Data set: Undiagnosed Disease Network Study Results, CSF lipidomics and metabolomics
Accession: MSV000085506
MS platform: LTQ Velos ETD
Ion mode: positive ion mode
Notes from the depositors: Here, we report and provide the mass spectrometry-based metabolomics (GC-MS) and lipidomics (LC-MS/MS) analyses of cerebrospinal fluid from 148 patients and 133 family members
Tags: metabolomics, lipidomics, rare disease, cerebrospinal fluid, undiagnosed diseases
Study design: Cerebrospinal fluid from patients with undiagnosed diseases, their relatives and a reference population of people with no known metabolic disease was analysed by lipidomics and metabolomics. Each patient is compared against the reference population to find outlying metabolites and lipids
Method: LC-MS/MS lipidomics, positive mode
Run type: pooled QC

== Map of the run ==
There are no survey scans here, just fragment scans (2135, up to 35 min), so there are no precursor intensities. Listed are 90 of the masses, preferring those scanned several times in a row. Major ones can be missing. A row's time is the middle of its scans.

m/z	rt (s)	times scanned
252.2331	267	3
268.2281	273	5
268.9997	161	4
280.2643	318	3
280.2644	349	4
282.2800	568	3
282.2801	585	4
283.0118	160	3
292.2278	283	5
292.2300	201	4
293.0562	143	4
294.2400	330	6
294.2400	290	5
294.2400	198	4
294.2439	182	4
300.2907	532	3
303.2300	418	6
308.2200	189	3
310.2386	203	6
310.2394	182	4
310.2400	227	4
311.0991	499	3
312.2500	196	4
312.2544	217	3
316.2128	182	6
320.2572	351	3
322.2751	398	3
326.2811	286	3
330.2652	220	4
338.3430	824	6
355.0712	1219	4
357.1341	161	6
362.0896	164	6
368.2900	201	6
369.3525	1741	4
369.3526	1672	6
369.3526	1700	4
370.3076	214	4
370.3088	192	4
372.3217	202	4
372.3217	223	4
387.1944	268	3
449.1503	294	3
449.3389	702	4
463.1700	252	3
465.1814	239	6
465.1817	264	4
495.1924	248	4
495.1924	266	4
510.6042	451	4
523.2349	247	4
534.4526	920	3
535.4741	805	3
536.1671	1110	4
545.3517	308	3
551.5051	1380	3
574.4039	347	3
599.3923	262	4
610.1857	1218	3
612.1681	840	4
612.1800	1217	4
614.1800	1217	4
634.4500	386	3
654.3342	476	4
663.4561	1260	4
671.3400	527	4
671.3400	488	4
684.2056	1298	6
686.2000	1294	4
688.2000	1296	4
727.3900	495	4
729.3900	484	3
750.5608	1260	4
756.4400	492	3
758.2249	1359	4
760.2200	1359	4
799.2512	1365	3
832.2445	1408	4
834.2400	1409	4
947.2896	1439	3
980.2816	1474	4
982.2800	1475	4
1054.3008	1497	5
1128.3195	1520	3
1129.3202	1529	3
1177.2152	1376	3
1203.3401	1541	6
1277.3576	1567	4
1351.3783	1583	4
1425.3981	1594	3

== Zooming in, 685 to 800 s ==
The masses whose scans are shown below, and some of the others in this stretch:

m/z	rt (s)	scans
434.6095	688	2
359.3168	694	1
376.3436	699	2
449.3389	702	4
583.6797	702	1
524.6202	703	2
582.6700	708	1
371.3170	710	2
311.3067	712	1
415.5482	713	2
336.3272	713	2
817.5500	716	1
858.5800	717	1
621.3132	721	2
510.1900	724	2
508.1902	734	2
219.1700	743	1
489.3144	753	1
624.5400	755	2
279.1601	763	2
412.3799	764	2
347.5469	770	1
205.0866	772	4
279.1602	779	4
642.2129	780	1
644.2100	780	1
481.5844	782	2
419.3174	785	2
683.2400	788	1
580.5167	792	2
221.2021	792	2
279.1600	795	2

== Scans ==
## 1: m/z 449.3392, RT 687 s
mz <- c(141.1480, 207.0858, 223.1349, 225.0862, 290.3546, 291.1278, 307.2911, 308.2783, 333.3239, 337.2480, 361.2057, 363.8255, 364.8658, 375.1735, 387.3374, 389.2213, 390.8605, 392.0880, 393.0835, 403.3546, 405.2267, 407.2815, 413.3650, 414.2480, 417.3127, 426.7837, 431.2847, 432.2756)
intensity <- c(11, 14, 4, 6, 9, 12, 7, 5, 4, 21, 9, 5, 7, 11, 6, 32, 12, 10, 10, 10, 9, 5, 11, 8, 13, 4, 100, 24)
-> Tentative composition C26H45N2O4+. A better scan would help confirm this.

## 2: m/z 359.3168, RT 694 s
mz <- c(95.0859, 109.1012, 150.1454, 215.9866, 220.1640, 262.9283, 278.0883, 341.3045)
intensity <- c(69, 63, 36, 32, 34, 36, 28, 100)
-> Probably MG 18:0, C21H42O4, as [M+H]+. Confidence 0.74.

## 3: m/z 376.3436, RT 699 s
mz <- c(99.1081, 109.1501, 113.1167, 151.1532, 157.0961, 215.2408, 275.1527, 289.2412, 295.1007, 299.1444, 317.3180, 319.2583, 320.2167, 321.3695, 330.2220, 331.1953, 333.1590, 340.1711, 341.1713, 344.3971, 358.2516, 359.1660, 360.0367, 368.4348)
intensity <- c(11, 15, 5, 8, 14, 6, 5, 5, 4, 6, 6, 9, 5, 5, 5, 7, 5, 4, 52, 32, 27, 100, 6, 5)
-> Tentative composition C21H46NO4+. A better scan would help confirm this. Some main peaks are unassigned, so the spectrum may be mixed.

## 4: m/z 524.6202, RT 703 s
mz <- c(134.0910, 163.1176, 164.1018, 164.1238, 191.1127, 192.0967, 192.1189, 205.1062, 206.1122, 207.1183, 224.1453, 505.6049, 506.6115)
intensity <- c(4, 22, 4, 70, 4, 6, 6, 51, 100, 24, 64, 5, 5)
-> Reads as inorganic or metal-containing ion. A better scan would help confirm this. Confidence 0.73.

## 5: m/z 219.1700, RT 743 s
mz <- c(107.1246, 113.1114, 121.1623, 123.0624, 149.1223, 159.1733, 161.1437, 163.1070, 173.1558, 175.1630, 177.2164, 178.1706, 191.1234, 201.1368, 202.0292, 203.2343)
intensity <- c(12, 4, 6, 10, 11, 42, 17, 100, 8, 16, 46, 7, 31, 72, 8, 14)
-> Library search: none. No formula scored well. Precursor loses C4H8 to 163.1070. By mass alone: 163.1070 C6H15N2O3+.

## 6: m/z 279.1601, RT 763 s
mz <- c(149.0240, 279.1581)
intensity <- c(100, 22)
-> Tentatively Dibutyl phthalate, CCCCOC(=O)c1ccccc1C(=O)OCCCC or a related isomer (C16H22O4, [M+H]+). Confidence 0.51.

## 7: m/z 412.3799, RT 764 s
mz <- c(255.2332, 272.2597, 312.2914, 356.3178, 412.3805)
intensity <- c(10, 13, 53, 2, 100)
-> Assigned product ions: 312.2914 C19H38NO2+, 272.2597 C16H34NO2+, 255.2332 C16H31O2+. C25H50NO3+; most likely C25H49NO3 as [M+H]+. No structure assigned. Confidence 0.88. Class: Fatty Acyls.
Candidates for C25H49NO3 [M+H]+, with the chance of each:
- CCCCCCCCCCCCCC(=O)OCCN1C(C)(C)CC(O)CC1(C)C (in silico) (0.18)
- something else (0.82)

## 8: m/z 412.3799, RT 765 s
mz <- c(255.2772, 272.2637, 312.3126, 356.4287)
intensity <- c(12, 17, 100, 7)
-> The ion is C25H50NO3+. A better scan would help confirm this.

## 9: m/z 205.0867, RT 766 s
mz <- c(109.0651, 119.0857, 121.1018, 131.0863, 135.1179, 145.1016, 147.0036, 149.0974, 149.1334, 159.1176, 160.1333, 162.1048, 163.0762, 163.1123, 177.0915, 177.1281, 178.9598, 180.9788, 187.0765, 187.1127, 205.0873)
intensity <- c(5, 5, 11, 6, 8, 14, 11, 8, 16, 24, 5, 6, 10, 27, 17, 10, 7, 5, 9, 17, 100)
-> Tentative composition C12H13O3+. A better scan would help confirm this.

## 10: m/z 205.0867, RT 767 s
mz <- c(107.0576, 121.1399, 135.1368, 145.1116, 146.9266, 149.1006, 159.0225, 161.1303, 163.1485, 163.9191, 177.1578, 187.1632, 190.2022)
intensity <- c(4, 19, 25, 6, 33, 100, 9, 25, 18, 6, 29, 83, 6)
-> Tentative composition C12H13O3+. A better scan would help confirm this. Some main peaks are unassigned, so the spectrum may be mixed.

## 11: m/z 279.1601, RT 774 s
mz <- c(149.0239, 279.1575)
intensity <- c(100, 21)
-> Tentatively Dibutyl phthalate, CCCCOC(=O)c1ccccc1C(=O)OCCCC or a related isomer (C16H22O4, [M+H]+). Confidence 0.51.

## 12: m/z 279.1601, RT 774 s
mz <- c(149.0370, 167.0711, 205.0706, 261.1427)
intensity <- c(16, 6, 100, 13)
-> The ion is C16H23O4+. A better scan would help confirm this. Some main peaks are unassigned, so the spectrum may be mixed.

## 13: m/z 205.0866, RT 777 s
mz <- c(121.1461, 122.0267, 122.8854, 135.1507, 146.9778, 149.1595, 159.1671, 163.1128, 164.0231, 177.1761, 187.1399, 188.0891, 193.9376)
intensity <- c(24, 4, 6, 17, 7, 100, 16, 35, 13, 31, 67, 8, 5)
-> Tentative composition C12H13O3+. A better scan would help confirm this. Some main peaks are unassigned, so the spectrum may be mixed.

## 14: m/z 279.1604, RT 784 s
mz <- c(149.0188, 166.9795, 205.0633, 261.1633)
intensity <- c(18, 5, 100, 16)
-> The ion is C16H23O4+. A better scan would help confirm this. Some main peaks are unassigned, so the spectrum may be mixed.

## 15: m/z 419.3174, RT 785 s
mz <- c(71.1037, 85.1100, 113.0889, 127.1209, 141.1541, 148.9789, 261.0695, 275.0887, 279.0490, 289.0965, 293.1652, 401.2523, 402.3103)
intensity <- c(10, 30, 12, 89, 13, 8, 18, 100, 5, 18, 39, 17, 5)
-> Tentative composition C26H43O4+. A better scan would help confirm this. Some main peaks are unassigned, so the spectrum may be mixed.

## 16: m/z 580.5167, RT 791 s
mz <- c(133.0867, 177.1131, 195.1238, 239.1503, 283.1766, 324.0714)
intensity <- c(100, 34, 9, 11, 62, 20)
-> C32H70NO7+; most likely C32H66O7 as [M+NH4]+. No structure assigned. Confidence 0.74.
Candidates for C32H66O7 [M+NH4]+, with the chance of each:
- CCCCCCCCCCOCCOCCOCCOCCOCCOCCOCCCCCCCCCC (0.28)
- CCCCCCCCCCCCCCCCCCCCOCCOCCOCCOCCOCCOCCO (in silico) (0.06)
- something else (0.66)

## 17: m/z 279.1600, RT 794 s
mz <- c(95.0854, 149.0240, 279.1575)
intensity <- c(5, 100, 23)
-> Fragment formulas: 149.0240 C8H5O3+, 95.0854 C7H11+. Tentatively Dibutyl phthalate, CCCCOC(=O)c1ccccc1C(=O)OCCCC or a related isomer (C16H22O4, [M+H]+). Confidence 0.51.

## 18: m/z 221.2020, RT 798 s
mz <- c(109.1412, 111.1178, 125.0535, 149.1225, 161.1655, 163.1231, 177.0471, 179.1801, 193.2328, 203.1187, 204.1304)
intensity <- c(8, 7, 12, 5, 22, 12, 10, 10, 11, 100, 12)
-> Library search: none. No formula scored well. By mass alone: 111.1178 C8H15+.

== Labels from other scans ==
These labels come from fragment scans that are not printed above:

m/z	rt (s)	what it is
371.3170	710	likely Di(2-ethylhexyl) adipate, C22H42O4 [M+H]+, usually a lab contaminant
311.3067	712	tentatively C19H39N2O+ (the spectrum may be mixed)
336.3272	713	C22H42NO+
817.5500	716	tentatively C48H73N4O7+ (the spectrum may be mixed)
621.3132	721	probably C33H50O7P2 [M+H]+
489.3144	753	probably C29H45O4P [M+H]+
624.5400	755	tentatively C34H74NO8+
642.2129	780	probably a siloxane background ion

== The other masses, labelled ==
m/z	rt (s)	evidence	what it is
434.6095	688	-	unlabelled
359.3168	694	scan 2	likely MG 18:0, C21H42O4 [M+H]+
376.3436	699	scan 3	tentatively C21H46NO4+ (the spectrum may be mixed)
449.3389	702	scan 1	tentatively C26H45N2O4+
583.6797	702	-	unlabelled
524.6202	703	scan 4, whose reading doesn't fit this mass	unlabelled
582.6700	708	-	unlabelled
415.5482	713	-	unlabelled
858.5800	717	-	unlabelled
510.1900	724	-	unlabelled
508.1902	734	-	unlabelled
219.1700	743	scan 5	unlabelled
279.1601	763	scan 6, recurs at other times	tentatively Dibutyl phthalate or an isomer, C16H22O4 [M+H]+, usually a lab contaminant (perhaps background, or a peak's tail)
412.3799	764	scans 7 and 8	probably C25H49NO3 [M+H]+
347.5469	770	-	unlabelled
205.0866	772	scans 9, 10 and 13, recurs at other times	tentatively C12H13O3+ (perhaps background, or a peak's tail)
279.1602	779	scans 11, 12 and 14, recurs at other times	tentatively Dibutyl phthalate or an isomer, C16H22O4 [M+H]+, usually a lab contaminant (perhaps background, or a peak's tail)
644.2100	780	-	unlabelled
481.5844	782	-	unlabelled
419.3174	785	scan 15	tentatively C26H43O4+ (the spectrum may be mixed)
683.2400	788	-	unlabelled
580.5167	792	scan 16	probably C32H66O7 [M+NH4]+
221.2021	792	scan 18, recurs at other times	unlabelled (perhaps background, or a peak's tail)
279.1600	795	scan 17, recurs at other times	tentatively Dibutyl phthalate or an isomer, C16H22O4 [M+H]+, usually a lab contaminant (perhaps background, or a peak's tail)